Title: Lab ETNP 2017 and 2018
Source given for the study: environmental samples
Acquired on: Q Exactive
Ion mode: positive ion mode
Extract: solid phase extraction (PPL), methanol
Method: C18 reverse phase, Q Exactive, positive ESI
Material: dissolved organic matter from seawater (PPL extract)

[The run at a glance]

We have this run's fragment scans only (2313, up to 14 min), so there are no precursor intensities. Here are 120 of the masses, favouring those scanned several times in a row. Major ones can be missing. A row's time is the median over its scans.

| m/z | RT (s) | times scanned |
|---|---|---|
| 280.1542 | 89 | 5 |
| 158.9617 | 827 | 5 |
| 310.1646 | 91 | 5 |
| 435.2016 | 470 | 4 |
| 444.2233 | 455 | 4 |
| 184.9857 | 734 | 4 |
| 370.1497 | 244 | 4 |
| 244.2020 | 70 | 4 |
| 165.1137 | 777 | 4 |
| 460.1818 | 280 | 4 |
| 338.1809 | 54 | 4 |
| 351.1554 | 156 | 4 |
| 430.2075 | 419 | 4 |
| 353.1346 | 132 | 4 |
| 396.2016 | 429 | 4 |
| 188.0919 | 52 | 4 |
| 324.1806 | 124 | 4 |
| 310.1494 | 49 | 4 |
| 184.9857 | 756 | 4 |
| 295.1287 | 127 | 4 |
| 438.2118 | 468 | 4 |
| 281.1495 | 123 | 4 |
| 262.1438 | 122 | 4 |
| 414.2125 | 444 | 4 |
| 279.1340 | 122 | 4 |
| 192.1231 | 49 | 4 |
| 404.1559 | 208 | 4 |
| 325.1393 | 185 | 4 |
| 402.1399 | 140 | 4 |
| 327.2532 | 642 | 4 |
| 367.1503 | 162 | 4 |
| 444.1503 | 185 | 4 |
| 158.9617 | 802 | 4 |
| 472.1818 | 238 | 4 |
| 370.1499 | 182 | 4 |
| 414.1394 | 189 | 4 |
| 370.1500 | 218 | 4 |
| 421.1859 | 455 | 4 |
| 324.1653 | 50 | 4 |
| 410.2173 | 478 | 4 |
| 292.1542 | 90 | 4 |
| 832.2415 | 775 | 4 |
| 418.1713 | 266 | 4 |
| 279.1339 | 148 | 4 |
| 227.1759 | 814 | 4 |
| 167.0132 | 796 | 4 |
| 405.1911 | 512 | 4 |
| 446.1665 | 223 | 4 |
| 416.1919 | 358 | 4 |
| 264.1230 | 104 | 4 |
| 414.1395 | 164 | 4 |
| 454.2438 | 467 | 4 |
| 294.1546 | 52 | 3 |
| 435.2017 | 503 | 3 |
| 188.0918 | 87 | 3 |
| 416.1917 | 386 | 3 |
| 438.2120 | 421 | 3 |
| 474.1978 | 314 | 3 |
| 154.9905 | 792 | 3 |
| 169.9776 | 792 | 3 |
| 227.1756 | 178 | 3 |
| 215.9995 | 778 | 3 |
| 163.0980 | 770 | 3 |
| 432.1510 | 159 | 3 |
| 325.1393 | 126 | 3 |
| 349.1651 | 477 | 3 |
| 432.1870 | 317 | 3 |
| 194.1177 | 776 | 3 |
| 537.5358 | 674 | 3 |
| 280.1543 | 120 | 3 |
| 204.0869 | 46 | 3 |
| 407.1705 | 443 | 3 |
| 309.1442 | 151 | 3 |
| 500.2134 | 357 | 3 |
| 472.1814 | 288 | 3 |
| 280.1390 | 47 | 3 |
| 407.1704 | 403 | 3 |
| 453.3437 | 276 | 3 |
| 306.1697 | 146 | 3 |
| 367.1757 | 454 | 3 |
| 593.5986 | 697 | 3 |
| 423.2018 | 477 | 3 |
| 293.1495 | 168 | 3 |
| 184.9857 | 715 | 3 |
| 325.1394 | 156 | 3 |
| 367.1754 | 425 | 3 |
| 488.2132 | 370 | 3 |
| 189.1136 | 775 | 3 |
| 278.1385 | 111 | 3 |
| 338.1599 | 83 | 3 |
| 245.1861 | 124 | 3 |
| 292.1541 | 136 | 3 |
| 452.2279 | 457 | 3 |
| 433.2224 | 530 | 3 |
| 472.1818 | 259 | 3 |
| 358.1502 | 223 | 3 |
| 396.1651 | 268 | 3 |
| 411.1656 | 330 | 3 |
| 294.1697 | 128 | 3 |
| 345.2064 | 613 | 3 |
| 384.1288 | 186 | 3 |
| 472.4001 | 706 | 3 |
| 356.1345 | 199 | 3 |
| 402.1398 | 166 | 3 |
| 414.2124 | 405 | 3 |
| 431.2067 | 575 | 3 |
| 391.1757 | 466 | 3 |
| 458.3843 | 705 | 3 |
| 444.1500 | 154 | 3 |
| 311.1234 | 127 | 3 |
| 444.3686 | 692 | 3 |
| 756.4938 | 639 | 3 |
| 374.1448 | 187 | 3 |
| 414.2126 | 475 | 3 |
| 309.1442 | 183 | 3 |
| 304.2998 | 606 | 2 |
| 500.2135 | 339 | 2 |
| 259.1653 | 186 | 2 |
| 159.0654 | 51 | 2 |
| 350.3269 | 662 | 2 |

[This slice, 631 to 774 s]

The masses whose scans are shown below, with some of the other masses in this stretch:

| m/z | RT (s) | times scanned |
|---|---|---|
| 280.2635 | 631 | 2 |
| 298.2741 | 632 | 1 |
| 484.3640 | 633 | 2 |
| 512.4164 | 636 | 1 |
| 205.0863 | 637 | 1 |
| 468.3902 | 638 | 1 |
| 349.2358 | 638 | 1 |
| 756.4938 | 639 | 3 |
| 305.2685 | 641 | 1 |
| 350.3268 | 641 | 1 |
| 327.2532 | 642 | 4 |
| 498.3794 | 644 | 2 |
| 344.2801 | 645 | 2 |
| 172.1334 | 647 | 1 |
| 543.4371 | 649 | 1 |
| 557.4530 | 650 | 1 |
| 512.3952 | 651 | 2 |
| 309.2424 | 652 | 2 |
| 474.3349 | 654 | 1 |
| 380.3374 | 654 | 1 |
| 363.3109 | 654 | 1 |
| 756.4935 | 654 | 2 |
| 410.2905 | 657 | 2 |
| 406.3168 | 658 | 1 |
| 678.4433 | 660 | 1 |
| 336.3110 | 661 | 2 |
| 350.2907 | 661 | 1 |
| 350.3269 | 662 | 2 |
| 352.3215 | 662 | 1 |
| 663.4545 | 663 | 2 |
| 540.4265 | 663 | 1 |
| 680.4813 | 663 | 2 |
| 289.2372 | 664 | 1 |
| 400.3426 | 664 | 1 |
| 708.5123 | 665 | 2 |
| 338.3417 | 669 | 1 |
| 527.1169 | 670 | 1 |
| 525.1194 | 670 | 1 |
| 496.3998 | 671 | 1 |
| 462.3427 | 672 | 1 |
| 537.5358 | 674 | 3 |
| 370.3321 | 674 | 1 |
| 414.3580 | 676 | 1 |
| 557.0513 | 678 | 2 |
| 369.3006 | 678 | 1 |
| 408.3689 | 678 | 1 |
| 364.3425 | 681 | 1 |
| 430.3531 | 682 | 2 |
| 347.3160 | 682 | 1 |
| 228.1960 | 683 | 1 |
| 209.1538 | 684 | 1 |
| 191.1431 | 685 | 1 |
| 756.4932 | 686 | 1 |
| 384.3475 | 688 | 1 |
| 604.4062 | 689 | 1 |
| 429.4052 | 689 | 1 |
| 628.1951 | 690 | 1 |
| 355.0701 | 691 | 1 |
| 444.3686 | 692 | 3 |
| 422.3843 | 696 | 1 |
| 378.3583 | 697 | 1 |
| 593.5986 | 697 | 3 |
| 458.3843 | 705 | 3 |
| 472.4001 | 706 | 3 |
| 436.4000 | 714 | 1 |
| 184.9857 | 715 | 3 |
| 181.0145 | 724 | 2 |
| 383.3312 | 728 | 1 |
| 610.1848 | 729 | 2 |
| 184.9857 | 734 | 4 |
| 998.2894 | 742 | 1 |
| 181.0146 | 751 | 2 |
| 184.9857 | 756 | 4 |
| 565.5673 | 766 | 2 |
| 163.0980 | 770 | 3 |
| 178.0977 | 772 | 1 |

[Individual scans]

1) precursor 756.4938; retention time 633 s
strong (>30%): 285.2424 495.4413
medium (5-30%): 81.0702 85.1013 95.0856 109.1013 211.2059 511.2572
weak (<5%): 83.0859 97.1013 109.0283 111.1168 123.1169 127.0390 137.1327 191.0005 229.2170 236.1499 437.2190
Fragments are those of a sulfoquinovosyldiacylglycerol. Mass fits SQDG 14:0_14:0, C37H70O12S, as [M+NH4]+. Branching and the place of the chain on the backbone are not determined.
Peak formulas, by exact mass:
  m/z 81.0702 C6H9+
  m/z 85.1013 C6H13+
  m/z 95.0856 C7H11+
  m/z 97.1013 C7H13+
  m/z 109.1013 C8H13+
  m/z 123.1169 C9H15+
  m/z 211.2059 C14H27O+
  m/z 229.2170 C14H29O2+
  m/z 285.2424 C17H33O3+
  m/z 495.4413 C31H59O4+
  m/z 511.2572 C23H43O10S+

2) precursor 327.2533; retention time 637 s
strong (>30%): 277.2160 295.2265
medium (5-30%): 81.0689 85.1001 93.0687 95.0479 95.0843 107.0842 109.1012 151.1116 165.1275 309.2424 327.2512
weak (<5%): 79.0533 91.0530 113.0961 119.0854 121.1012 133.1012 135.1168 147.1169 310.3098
Likely formula C19H34O4 ([M+H]+, ion C19H35O4+). Class: Fatty Acyls.
Peak formulas, by exact mass:
  m/z 109.1012 C8H13+
  m/z 113.0961 C7H13O+
  m/z 121.1012 C9H13+
  m/z 133.1012 C10H13+
  m/z 147.1169 C11H15+
  m/z 151.1116 C10H15O+
  m/z 165.1275 C11H17O+
  m/z 277.2160 C18H29O2+
  m/z 295.2265 C18H31O3+ (CH4O lost)
  m/z 309.2424 C19H33O3+ (H2O lost)
  m/z 327.2512 C19H35O4+ (precursor)
Possible structures for C19H34O4 [M+H]+ (probability):
  methyl 9,12-dioxooctadecanoate, CCCCCCC(=O)CCC(=O)CCCCCCCC(=O)OC 22%
  methyl 8,11-dioxooctadecanoate, CCCCCCCC(=O)CCC(=O)CCCCCCC(=O)OC 3%
  none of these 75%

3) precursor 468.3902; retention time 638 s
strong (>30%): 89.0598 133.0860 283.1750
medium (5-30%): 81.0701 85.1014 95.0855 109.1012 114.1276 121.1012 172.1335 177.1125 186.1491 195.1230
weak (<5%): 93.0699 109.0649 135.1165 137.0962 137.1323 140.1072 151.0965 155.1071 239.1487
Likely formula C24H50O7 ([M+NH4]+, ion C24H54NO7+). Class: Organooxygen compounds.
Peak formulas, by exact mass:
  m/z 81.0701 C6H9+
  m/z 85.1014 C6H13+
  m/z 95.0855 C7H11+
  m/z 109.1012 C8H13+
  m/z 121.1012 C9H13+
  m/z 137.0962 C9H13O+
  m/z 155.1071 C9H15O2+
  m/z 172.1335 C9H18NO2+
  m/z 186.1491 C10H20NO2+
  m/z 195.1230 C8H19O5+
  m/z 239.1487 C10H23O6+
  m/z 283.1750 C12H27O7+
Possible structures for C24H50O7 [M+NH4]+ (probability):
  Hexaethylene glycol monododecyl ether, CCCCCCCCCCCCOCCOCCOCCOCCOCCOCCO 38%
  CCCCCCCCCCC(C)OCCOCCOCCOCCOCCOCCO (in silico) 5%
  none of these 57%

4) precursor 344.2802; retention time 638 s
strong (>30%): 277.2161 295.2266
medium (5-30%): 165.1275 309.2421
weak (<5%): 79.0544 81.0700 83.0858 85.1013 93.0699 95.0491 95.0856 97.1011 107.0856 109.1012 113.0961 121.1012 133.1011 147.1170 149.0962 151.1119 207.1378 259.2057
Comes out with scan 2, and the two masses fit one molecule, C19H34O4, as [M+H]+ there and [M+NH4]+ here. So this ion is probably C19H38NO4+.
Peak formulas, by exact mass:
  m/z 85.1013 C6H13+
  m/z 113.0961 C7H13O+
  m/z 165.1275 C11H17O+
  m/z 277.2161 C18H29O2+
  m/z 295.2266 C18H31O3+
  m/z 309.2421 C19H33O3+ (H2O + NH3 lost)

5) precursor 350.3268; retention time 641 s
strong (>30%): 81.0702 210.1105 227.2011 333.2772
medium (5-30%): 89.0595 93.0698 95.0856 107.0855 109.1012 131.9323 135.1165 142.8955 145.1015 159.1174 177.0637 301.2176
Small ions: 145.1015 C11H13+, 135.1165 C10H15+, 109.1012 C8H13+, 107.0855 C8H11+, 95.0856 C7H11+, 93.0698 C7H9+, 89.0595 C4H9O2+, 81.0702 C6H9+. Commonly read as 89.0595 (polyethylene glycol unit), though other structures fit.

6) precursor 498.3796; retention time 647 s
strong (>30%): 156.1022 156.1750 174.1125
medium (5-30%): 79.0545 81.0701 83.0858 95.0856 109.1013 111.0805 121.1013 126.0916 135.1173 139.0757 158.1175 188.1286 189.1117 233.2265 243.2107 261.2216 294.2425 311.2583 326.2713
Likely formula C28H51NO6 ([M+H]+, ion C28H52NO6+).
Peak formulas, by exact mass:
  m/z 79.0545 C6H7+
  m/z 81.0701 C6H9+
  m/z 83.0858 C6H11+
  m/z 95.0856 C7H11+
  m/z 109.1013 C8H13+
  m/z 111.0805 C7H11O+
  m/z 121.1013 C9H13+
  m/z 126.0916 C7H12NO+
  m/z 135.1173 C10H15+
  m/z 139.0757 C8H11O2+
  m/z 156.1022 C8H14NO2+
  m/z 156.1750 C10H22N+
  m/z 158.1175 C8H16NO2+
  m/z 174.1125 C8H16NO3+
  m/z 188.1286 C9H18NO3+
  m/z 189.1117 C9H17O4+
  m/z 233.2265 C17H29+
  m/z 243.2107 C18H27+
  m/z 261.2216 C18H29O+
  m/z 294.2425 C18H32NO2+
  m/z 311.2583 C19H35O3+

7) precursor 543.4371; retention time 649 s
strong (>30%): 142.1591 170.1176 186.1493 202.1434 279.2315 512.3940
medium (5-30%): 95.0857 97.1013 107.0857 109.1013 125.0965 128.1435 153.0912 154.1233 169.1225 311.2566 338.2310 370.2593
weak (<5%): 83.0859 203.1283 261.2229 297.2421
Tentative composition C30H59N2O6+.
Peak formulas, by exact mass:
  m/z 83.0859 C6H11+
  m/z 95.0857 C7H11+
  m/z 97.1013 C7H13+
  m/z 107.0857 C8H11+
  m/z 109.1013 C8H13+
  m/z 125.0965 C8H13O+
  m/z 128.1435 C8H18N+
  m/z 142.1591 C9H20N+
  m/z 153.0912 C9H13O2+
  m/z 154.1233 C9H16NO+
  m/z 169.1225 C10H17O2+
  m/z 170.1176 C9H16NO2+
  m/z 186.1493 C10H20NO2+
  m/z 202.1434 C10H20NO3+
  m/z 203.1283 C10H19O4+
  m/z 279.2315 C18H31O2+
  m/z 297.2421 C18H33O3+
  m/z 370.2593 C20H36NO5+
  m/z 512.3940 C29H54NO6+ (CH5N lost)

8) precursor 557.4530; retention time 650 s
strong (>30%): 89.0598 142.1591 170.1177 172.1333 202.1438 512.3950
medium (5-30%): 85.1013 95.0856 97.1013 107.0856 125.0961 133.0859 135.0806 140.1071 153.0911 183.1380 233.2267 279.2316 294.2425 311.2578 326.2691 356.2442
Ion formula C31H61N2O6+; adduct and structure open. A better scan would help confirm this.
Peak formulas, by exact mass:
  m/z 85.1013 C6H13+
  m/z 95.0856 C7H11+
  m/z 97.1013 C7H13+
  m/z 107.0856 C8H11+
  m/z 125.0961 C8H13O+
  m/z 135.0806 C9H11O+
  m/z 140.1071 C8H14NO+
  m/z 142.1591 C9H20N+
  m/z 153.0911 C9H13O2+
  m/z 170.1177 C9H16NO2+
  m/z 172.1333 C9H18NO2+
  m/z 183.1380 C11H19O2+
  m/z 202.1438 C10H20NO3+
  m/z 233.2267 C17H29+
  m/z 279.2316 C18H31O2+
  m/z 294.2425 C18H32NO2+
  m/z 311.2578 C19H35O3+
  m/z 326.2691 C19H36NO3+
  m/z 356.2442 C19H34NO5+
  m/z 512.3950 C29H54NO6+ (C2H7N lost)

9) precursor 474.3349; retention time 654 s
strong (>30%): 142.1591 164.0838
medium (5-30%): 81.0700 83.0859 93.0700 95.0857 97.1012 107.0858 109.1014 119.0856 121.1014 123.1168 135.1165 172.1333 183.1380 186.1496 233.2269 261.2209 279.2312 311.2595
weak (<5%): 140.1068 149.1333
Tentative formulas, best first: C25H49NO5P+ 0.32; C32H44NO2+ 0.12. Small ions: 172.1333 C9H18NO2+, 142.1591 C9H20N+, 135.1165 C10H15+, 123.1168 C9H15+, 121.1014 C9H13+, 119.0856 C9H11+, 109.1014 C8H13+, 107.0858 C8H11+, 97.1012 C7H13+, 95.0857 C7H11+, 93.0700 C7H9+, 83.0859 C6H11+, 81.0700 C6H9+.

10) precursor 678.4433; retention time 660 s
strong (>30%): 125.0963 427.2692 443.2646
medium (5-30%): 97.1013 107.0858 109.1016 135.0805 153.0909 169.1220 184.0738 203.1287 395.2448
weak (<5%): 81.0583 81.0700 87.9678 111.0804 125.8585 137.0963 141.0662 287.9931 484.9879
Likely formula C34H60O12 ([M+NH4]+, ion C34H64NO12+).
Peak formulas, by exact mass:
  m/z 97.1013 C7H13+
  m/z 107.0858 C8H11+
  m/z 109.1016 C8H13+
  m/z 125.0963 C8H13O+
  m/z 135.0805 C9H11O+
  m/z 137.0963 C9H13O+
  m/z 153.0909 C9H13O2+
  m/z 169.1220 C10H17O2+
  m/z 203.1287 C10H19O4+
  m/z 427.2692 C23H39O7+
  m/z 443.2646 C23H39O8+
Possible structures for C34H60O12 [M+NH4]+ (probability):
  COC(=O)CCCCCCCC(=O)OCC(COC(=O)CCCCCCCC(OC)OC)OC(=O)CCCCCCCC(=O)OC (in silico) 18%
  none of these 82%

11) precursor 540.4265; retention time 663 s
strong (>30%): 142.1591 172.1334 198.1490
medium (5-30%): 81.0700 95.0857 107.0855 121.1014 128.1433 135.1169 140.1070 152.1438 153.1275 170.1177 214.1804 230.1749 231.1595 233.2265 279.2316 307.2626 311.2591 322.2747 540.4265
Ion formula C31H58NO6+; adduct and structure open.
Peak formulas, by exact mass:
  m/z 81.0700 C6H9+
  m/z 95.0857 C7H11+
  m/z 107.0855 C8H11+
  m/z 121.1014 C9H13+
  m/z 128.1433 C8H18N+
  m/z 135.1169 C10H15+
  m/z 140.1070 C8H14NO+
  m/z 142.1591 C9H20N+
  m/z 152.1438 C10H18N+
  m/z 153.1275 C10H17O+
  m/z 170.1177 C9H16NO2+
  m/z 172.1334 C9H18NO2+
  m/z 198.1490 C11H20NO2+
  m/z 214.1804 C12H24NO2+
  m/z 230.1749 C12H24NO3+
  m/z 231.1595 C12H23O4+
  m/z 233.2265 C17H29+
  m/z 279.2316 C18H31O2+
  m/z 307.2626 C20H35O2+
  m/z 311.2591 C19H35O3+
  m/z 322.2747 C20H36NO2+
  m/z 540.4265 C31H58NO6+ (precursor)

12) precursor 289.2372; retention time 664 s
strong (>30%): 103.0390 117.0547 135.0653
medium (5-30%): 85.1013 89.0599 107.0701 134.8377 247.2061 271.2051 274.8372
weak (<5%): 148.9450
Likely formula C16H32O4 ([M+H]+, ion C16H33O4+).
Peak formulas, by exact mass:
  m/z 85.1013 C6H13+
  m/z 103.0390 C4H7O3+
  m/z 107.0701 C4H11O3+
  m/z 117.0547 C5H9O3+
  m/z 135.0653 C5H11O4+

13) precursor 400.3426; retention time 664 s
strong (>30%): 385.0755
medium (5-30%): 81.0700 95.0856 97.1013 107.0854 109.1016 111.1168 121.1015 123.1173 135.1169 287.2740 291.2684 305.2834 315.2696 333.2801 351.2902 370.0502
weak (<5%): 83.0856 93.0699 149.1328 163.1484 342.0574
Likely formula C23H42O4 ([M+NH4]+, ion C23H46NO4+).
Peak formulas, by exact mass:
  m/z 81.0700 C6H9+
  m/z 83.0856 C6H11+
  m/z 93.0699 C7H9+
  m/z 95.0856 C7H11+
  m/z 97.1013 C7H13+
  m/z 107.0854 C8H11+
  m/z 109.1016 C8H13+
  m/z 111.1168 C8H15+
  m/z 121.1015 C9H13+
  m/z 123.1173 C9H15+
  m/z 135.1169 C10H15+
  m/z 163.1484 C12H19+
  m/z 287.2740 C21H35+
  m/z 291.2684 C20H35O+
  m/z 305.2834 C21H37O+
  m/z 315.2696 C22H35O+
  m/z 333.2801 C22H37O2+
  m/z 351.2902 C22H39O3+

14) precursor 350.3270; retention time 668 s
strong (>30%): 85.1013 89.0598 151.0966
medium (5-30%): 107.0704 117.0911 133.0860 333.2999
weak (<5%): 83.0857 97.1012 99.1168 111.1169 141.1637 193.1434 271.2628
Likely formula C19H40O4 ([M+NH4]+, ion C19H44NO4+). Class: Organooxygen compounds.
Peak formulas, by exact mass:
  m/z 85.1013 C6H13+
  m/z 107.0704 C4H11O3+
  m/z 117.0911 C6H13O2+
  m/z 151.0966 C6H15O4+
  m/z 333.2999 C19H41O4+ (NH3 lost)
Possible structures for C19H40O4 [M+NH4]+ (probability):
  2-[2-(2-tridecoxyethoxy)ethoxy]ethanol, CCCCCCCCCCCCCOCCOCCOCCO 46%
  2-[2-[2-(11-methyldodecoxy)ethoxy]ethoxy]ethanol, CC(C)CCCCCCCCCCOCCOCCOCCO 5%
  CCCCCCCCCCCCOCCCOCCOCCO (in silico) 3%
  none of these 46%

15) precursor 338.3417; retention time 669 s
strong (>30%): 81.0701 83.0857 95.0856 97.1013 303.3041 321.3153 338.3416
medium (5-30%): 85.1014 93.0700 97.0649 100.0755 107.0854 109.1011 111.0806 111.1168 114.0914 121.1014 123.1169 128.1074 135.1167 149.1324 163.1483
Ion formula C22H44NO+; adduct and structure open. Class: Fatty Acyls.
Peak formulas, by exact mass:
  m/z 81.0701 C6H9+
  m/z 83.0857 C6H11+
  m/z 85.1014 C6H13+
  m/z 93.0700 C7H9+
  m/z 95.0856 C7H11+
  m/z 97.0649 C6H9O+
  m/z 97.1013 C7H13+
  m/z 100.0755 C5H10NO+
  m/z 107.0854 C8H11+
  m/z 109.1011 C8H13+
  m/z 111.0806 C7H11O+
  m/z 111.1168 C8H15+
  m/z 114.0914 C6H12NO+
  m/z 121.1014 C9H13+
  m/z 123.1169 C9H15+
  m/z 128.1074 C7H14NO+
  m/z 135.1167 C10H15+
  m/z 149.1324 C11H17+
  m/z 163.1483 C12H19+
  m/z 303.3041 C22H39+ (H2O + NH3 lost)
  m/z 321.3153 C22H41O+ (NH3 lost)
  m/z 338.3416 C22H44NO+ (precursor)

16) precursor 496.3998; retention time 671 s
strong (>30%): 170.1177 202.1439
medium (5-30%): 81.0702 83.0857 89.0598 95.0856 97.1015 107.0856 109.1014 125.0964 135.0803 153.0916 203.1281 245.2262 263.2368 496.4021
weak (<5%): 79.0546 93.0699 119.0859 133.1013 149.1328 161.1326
Ion formula C29H54NO5+; adduct and structure open.
Peak formulas, by exact mass:
  m/z 81.0702 C6H9+
  m/z 83.0857 C6H11+
  m/z 95.0856 C7H11+
  m/z 97.1015 C7H13+
  m/z 107.0856 C8H11+
  m/z 109.1014 C8H13+
  m/z 125.0964 C8H13O+
  m/z 135.0803 C9H11O+
  m/z 153.0916 C9H13O2+
  m/z 170.1177 C9H16NO2+
  m/z 202.1439 C10H20NO3+
  m/z 203.1281 C10H19O4+
  m/z 245.2262 C18H29+
  m/z 263.2368 C18H31O+
  m/z 496.4021 C29H54NO5+ (precursor)

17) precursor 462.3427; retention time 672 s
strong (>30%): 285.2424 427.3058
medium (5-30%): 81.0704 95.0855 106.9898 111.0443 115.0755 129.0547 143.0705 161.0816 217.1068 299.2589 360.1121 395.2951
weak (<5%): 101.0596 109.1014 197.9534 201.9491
Likely formula C24H44O7 ([M+NH4]+, ion C24H48NO7+). Class: Glycerolipids.
Peak formulas, by exact mass:
  m/z 81.0704 C6H9+
  m/z 95.0855 C7H11+
  m/z 101.0596 C5H9O2+
  m/z 109.1014 C8H13+
  m/z 111.0443 C6H7O2+
  m/z 115.0755 C6H11O2+
  m/z 129.0547 C6H9O3+
  m/z 143.0705 C7H11O3+
  m/z 161.0816 C7H13O4+
  m/z 217.1068 C10H17O5+
  m/z 285.2424 C17H33O3+
  m/z 299.2589 C18H35O3+
  m/z 427.3058 C24H43O6+ (H2O + NH3 lost)

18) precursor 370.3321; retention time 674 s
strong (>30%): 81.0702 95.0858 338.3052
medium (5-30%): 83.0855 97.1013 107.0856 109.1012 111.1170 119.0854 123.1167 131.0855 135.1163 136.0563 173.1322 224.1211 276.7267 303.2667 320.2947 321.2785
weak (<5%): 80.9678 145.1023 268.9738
Ion formula C22H44NO3+; adduct and structure open.
Peak formulas, by exact mass:
  m/z 81.0702 C6H9+
  m/z 83.0855 C6H11+
  m/z 95.0858 C7H11+
  m/z 97.1013 C7H13+
  m/z 107.0856 C8H11+
  m/z 109.1012 C8H13+
  m/z 111.1170 C8H15+
  m/z 119.0854 C9H11+
  m/z 123.1167 C9H15+
  m/z 131.0855 C10H11+
  m/z 135.1163 C10H15+
  m/z 173.1322 C13H17+
  m/z 320.2947 C21H38NO+
  m/z 321.2785 C21H37O2+
  m/z 338.3052 C21H40NO2+ (CH4O lost)

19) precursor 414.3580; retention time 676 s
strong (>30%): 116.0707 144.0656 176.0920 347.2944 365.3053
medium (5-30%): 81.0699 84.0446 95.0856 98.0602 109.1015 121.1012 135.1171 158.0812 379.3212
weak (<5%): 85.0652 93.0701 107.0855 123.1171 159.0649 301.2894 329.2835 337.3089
Ion formula C24H48NO4+; adduct and structure open.
Peak formulas, by exact mass:
  m/z 81.0699 C6H9+
  m/z 95.0856 C7H11+
  m/z 109.1015 C8H13+
  m/z 121.1012 C9H13+
  m/z 135.1171 C10H15+
  m/z 158.0812 C7H12NO3+
  m/z 176.0920 C7H14NO4+
  m/z 347.2944 C23H39O2+
  m/z 365.3053 C23H41O3+
  m/z 379.3212 C24H43O3+ (H2O + NH3 lost)

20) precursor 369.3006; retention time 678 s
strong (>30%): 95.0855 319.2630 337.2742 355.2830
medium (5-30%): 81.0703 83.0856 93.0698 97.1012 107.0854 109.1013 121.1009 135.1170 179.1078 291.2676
Likely formula C22H40O4 ([M+H]+, ion C22H41O4+). Class: Fatty Acyls.
Peak formulas, by exact mass:
  m/z 81.0703 C6H9+
  m/z 83.0856 C6H11+
  m/z 93.0698 C7H9+
  m/z 95.0855 C7H11+
  m/z 97.1012 C7H13+
  m/z 107.0854 C8H11+
  m/z 109.1013 C8H13+
  m/z 121.1009 C9H13+
  m/z 135.1170 C10H15+
  m/z 291.2676 C20H35O+ (C2H6O3 lost)
  m/z 319.2630 C21H35O2+
  m/z 337.2742 C21H37O3+ (CH4O lost)
  m/z 355.2830 C21H39O4+ (CH2 lost)

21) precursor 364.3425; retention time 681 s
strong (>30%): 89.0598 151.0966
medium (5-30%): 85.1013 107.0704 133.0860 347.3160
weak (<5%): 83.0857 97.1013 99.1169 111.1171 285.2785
[M+NH4]+ of C20H42O4; a weak lead is 2-[2-(2-tetradecoxyethoxy)ethoxy]ethanol, CCCCCCCCCCCCCCOCCOCCOCCO or something close to it. Class: Organooxygen compounds.
Peak formulas, by exact mass:
  m/z 85.1013 C6H13+
  m/z 107.0704 C4H11O3+
  m/z 151.0966 C6H15O4+
  m/z 347.3160 C20H43O4+ (NH3 lost)

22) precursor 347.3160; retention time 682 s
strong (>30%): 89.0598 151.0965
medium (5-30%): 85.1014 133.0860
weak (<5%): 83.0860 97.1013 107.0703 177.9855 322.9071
Elutes with scan 21, and the two masses fit one molecule, C20H42O4, as [M+NH4]+ there and [M+H]+ here. That would make the ion C20H43O4+.
Peak formulas, by exact mass:
  m/z 85.1014 C6H13+
  m/z 151.0965 C6H15O4+

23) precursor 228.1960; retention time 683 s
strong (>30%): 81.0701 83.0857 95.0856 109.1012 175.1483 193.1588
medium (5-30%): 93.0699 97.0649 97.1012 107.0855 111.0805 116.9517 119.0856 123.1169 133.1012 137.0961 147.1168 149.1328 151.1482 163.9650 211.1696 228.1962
Ion formula C13H26NO2+; adduct and structure open. Class: Fatty Acyls.
Peak formulas, by exact mass:
  m/z 81.0701 C6H9+
  m/z 83.0857 C6H11+
  m/z 93.0699 C7H9+
  m/z 95.0856 C7H11+
  m/z 97.0649 C6H9O+
  m/z 97.1012 C7H13+
  m/z 107.0855 C8H11+
  m/z 109.1012 C8H13+
  m/z 111.0805 C7H11O+
  m/z 119.0856 C9H11+
  m/z 123.1169 C9H15+
  m/z 133.1012 C10H13+
  m/z 147.1168 C11H15+
  m/z 149.1328 C11H17+
  m/z 151.1482 C11H19+ (C2H7NO2 lost)
  m/z 175.1483 C13H19+ (2 H2O + NH3 lost)
  m/z 193.1588 C13H21O+ (H2O + NH3 lost)
  m/z 211.1696 C13H23O2+ (NH3 lost)
  m/z 228.1962 C13H26NO2+ (precursor)

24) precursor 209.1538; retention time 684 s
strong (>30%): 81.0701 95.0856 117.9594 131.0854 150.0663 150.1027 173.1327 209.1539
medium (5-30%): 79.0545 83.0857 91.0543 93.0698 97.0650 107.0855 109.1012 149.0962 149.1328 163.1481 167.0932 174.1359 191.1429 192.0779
Ion formula C13H21O2+; adduct and structure open.
Peak formulas, by exact mass:
  m/z 79.0545 C6H7+
  m/z 81.0701 C6H9+
  m/z 83.0857 C6H11+
  m/z 91.0543 C7H7+
  m/z 93.0698 C7H9+
  m/z 95.0856 C7H11+
  m/z 97.0650 C6H9O+
  m/z 107.0855 C8H11+
  m/z 109.1012 C8H13+
  m/z 131.0854 C10H11+
  m/z 149.0962 C10H13O+ (C3H8O lost)
  m/z 149.1328 C11H17+ (C2H4O2 lost)
  m/z 163.1481 C12H19+ (CH2O2 lost)
  m/z 173.1327 C13H17+ (2 H2O lost)
  m/z 191.1429 C13H19O+ (H2O lost)
  m/z 209.1539 C13H21O2+ (precursor)

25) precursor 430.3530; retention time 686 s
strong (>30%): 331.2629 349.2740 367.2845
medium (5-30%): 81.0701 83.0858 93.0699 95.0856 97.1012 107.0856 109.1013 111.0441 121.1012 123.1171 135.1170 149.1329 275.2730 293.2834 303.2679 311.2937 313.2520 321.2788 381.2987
Likely formula C24H44O5 ([M+NH4]+, ion C24H48NO5+).
Peak formulas, by exact mass:
  m/z 81.0701 C6H9+
  m/z 83.0858 C6H11+
  m/z 93.0699 C7H9+
  m/z 95.0856 C7H11+
  m/z 97.1012 C7H13+
  m/z 107.0856 C8H11+
  m/z 109.1013 C8H13+
  m/z 111.0441 C6H7O2+
  m/z 121.1012 C9H13+
  m/z 123.1171 C9H15+
  m/z 135.1170 C10H15+
  m/z 149.1329 C11H17+
  m/z 293.2834 C20H37O+
  m/z 303.2679 C21H35O+
  m/z 311.2937 C20H39O2+
  m/z 313.2520 C22H33O+
  m/z 321.2788 C21H37O2+
  m/z 331.2629 C22H35O2+
  m/z 349.2740 C22H37O3+
  m/z 367.2845 C22H39O4+
  m/z 381.2987 C23H41O4+
Possible structures for C24H44O5 [M+NH4]+ (probability):
  CCCCCCCCCCCCCCCCC1(OC)C=CC(CC(=O)OC)OO1 17%
  none of these 83%

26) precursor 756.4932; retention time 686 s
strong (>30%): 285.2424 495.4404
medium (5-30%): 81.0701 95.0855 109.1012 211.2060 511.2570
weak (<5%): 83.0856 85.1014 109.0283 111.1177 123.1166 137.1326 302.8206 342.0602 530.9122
SQDG 14:0_14:0, C37H70O12S, [M+NH4]+; sulfoquinovosyldiacylglycerol by its class-specific fragments.
Peak formulas, by exact mass:
  m/z 81.0701 C6H9+
  m/z 85.1014 C6H13+
  m/z 95.0855 C7H11+
  m/z 109.1012 C8H13+
  m/z 211.2060 C14H27O+
  m/z 285.2424 C17H33O3+
  m/z 495.4404 C31H59O4+
  m/z 511.2570 C23H43O10S+

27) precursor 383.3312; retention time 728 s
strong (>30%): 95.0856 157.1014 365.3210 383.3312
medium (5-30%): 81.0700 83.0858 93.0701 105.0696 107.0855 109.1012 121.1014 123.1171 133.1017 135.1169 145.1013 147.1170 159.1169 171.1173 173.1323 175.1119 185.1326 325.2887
Ion formula C27H43O+; adduct and structure open. Class: Steroids and steroid derivatives.
Peak formulas, by exact mass:
  m/z 81.0700 C6H9+
  m/z 83.0858 C6H11+
  m/z 93.0701 C7H9+
  m/z 95.0856 C7H11+
  m/z 105.0696 C8H9+
  m/z 107.0855 C8H11+
  m/z 109.1012 C8H13+
  m/z 121.1014 C9H13+
  m/z 123.1171 C9H15+
  m/z 133.1017 C10H13+
  m/z 135.1169 C10H15+
  m/z 145.1013 C11H13+
  m/z 147.1170 C11H15+
  m/z 157.1014 C12H13+
  m/z 159.1169 C12H15+
  m/z 171.1173 C13H15+
  m/z 173.1323 C13H17+
  m/z 175.1119 C12H15O+
  m/z 185.1326 C14H17+
  m/z 325.2887 C24H37+ (C3H6O lost)
  m/z 365.3210 C27H41+ (H2O lost)
  m/z 383.3312 C27H43O+ (precursor)

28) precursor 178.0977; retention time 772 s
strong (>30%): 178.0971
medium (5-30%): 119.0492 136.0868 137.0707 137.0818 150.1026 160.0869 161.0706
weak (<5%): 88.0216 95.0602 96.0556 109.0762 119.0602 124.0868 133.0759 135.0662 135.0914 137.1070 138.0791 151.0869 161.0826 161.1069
Ion formula C9H12N3O+; adduct and structure open.
Peak formulas, by exact mass:
  m/z 95.0602 C5H7N2+ (C4H5NO lost)
  m/z 96.0556 C4H6N3+ (C5H6O lost)
  m/z 109.0762 C6H9N2+ (C3H3NO lost)
  m/z 119.0492 C8H7O+ (CH5N3 lost)
  m/z 119.0602 C7H7N2+ (C2H5NO lost)
  m/z 124.0868 C6H10N3+ (C3H2O lost)
  m/z 133.0759 C8H9N2+ (CH3NO lost)
  m/z 135.0914 C8H11N2+ (HNCO lost)
  m/z 136.0868 C7H10N3+ (C2H2O lost)
  m/z 137.0707 C7H9N2O+ (C2H3N lost)
  m/z 138.0791 C7H10N2O+•
  m/z 150.1026 C8H12N3+ (CO lost)
  m/z 151.0869 C8H11N2O+ (HCN lost)
  m/z 160.0869 C9H10N3+ (H2O lost)
  m/z 161.0706 C9H9N2O+ (NH3 lost)
  m/z 178.0971 C9H12N3O+ (precursor)

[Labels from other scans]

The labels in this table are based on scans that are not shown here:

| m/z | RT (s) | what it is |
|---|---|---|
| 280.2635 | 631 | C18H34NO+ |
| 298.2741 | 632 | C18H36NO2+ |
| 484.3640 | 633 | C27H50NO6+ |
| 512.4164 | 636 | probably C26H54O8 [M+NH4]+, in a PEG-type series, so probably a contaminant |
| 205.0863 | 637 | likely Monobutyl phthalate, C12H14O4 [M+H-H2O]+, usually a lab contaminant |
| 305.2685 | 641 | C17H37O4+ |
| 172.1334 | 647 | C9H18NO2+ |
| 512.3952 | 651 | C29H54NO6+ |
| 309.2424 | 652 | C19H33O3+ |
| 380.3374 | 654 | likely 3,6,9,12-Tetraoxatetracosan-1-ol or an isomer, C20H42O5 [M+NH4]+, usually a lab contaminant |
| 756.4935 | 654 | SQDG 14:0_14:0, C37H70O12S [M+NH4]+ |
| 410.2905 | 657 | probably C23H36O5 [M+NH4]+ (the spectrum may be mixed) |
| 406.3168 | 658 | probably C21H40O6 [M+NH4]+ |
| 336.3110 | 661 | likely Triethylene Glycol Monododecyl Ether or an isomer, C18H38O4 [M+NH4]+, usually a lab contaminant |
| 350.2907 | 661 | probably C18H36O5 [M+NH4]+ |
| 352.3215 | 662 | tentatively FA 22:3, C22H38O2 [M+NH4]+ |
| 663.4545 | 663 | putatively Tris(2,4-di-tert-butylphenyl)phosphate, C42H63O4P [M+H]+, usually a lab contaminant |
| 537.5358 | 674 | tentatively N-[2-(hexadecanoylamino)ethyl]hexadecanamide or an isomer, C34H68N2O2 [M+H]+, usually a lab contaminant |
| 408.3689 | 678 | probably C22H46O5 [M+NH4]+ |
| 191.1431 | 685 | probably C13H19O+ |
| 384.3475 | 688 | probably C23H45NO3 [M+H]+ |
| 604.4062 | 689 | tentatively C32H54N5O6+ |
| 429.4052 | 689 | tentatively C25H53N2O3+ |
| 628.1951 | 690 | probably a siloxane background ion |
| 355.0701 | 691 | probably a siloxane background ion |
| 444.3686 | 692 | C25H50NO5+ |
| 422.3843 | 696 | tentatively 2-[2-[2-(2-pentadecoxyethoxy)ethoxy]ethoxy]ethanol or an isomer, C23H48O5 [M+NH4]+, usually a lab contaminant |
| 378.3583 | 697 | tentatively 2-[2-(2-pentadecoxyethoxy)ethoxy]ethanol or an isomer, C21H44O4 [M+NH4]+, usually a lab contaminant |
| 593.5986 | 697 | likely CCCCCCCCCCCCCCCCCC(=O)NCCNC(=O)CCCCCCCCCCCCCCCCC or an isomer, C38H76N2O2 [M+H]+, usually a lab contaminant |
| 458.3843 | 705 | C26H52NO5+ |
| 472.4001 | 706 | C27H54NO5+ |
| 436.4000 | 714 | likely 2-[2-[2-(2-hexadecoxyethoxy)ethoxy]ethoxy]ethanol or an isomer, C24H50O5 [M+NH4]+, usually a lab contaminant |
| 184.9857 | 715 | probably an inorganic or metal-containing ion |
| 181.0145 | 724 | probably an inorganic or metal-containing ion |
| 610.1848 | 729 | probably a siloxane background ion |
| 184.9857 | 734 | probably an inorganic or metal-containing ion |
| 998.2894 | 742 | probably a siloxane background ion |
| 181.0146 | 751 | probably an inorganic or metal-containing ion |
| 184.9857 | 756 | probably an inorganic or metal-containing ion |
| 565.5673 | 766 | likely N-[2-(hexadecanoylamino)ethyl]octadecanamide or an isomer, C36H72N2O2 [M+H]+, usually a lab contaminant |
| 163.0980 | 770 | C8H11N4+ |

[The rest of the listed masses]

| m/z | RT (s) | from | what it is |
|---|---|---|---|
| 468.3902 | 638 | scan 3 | probably C24H50O7 [M+NH4]+, in a PEG-type series, so probably a contaminant |
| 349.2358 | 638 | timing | probably [M+Na]+ of the molecule that gives 327.2532 (C19H34O4) |
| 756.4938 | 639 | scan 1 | SQDG 14:0_14:0, C37H70O12S [M+NH4]+ |
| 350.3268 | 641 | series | likely an ethoxylated polymer, one of a series with steps of C2H4O |
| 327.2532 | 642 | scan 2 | probably C19H34O4 [M+H]+ |
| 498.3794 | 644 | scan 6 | probably C28H51NO6 [M+H]+ |
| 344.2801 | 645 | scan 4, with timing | probably [M+NH4]+ of the molecule that gives 327.2532 (C19H34O4) |
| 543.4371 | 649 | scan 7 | tentatively C30H59N2O6+ |
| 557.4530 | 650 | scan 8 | probably C31H61N2O6+ |
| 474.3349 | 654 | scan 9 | no label |
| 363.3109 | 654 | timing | probably [M+H]+ of the molecule that gives 380.3374 (likely 3,6,9,12-Tetraoxatetracosan-1-ol or an isomer), usually a lab contaminant |
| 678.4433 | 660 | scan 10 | probably C34H60O12 [M+NH4]+ |
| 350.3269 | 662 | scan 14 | probably C19H40O4 [M+NH4]+, in a PEG-type series, so probably a contaminant |
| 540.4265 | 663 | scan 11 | C31H58NO6+ |
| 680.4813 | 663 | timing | probably [M+NH4]+ of the molecule that gives 663.4545 (putatively Tris(2,4-di-tert-butylphenyl)phosphate), usually a lab contaminant |
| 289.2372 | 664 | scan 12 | probably C16H32O4 [M+H]+ |
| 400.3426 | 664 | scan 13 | probably C23H42O4 [M+NH4]+ |
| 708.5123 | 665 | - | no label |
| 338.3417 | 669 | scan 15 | C22H44NO+ |
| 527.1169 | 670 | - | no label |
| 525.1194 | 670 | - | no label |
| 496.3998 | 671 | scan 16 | C29H54NO5+ |
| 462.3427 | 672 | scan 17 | probably C24H44O7 [M+NH4]+ |
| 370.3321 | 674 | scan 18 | C22H44NO3+ |
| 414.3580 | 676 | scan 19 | C24H48NO4+ |
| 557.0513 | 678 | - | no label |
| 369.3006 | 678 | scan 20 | probably C22H40O4 [M+H]+ |
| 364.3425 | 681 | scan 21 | tentatively 2-[2-(2-tetradecoxyethoxy)ethoxy]ethanol or an isomer, C20H42O4 [M+NH4]+, usually a lab contaminant |
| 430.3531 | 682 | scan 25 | probably C24H44O5 [M+NH4]+ |
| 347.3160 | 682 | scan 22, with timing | probably [M+H]+ of the molecule that gives 364.3425 (tentatively 2-[2-(2-tetradecoxyethoxy)ethoxy]ethanol or an isomer), usually a lab contaminant |
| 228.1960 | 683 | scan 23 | C13H26NO2+ |
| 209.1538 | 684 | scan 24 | C13H21O2+ |
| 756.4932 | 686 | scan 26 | SQDG 14:0_14:0, C37H70O12S [M+NH4]+ |
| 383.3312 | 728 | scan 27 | C27H43O+ |
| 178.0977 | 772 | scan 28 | C9H12N3O+ |

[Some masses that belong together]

- At 642 s, 3 masses probably come from one molecule, C19H34O4: 327.2532 [M+H]+, 349.2358 [M+Na]+ and 344.2801 [M+NH4]+.
- At 654 s, 2 masses probably come from one molecule, likely 3,6,9,12-Tetraoxatetracosan-1-ol or an isomer (C20H42O5), usually a lab contaminant: 380.3374 [M+NH4]+ and 363.3109 [M+H]+.
- At 663 s, 2 masses probably come from one molecule, putatively Tris(2,4-di-tert-butylphenyl)phosphate (C42H63O4P), usually a lab contaminant: 663.4545 [M+H]+ and 680.4813 [M+NH4]+.
- At 681 s, 2 masses probably come from one molecule, tentatively 2-[2-(2-tetradecoxyethoxy)ethoxy]ethanol or an isomer (C20H42O4), usually a lab contaminant: 364.3425 [M+NH4]+ and 347.3160 [M+H]+.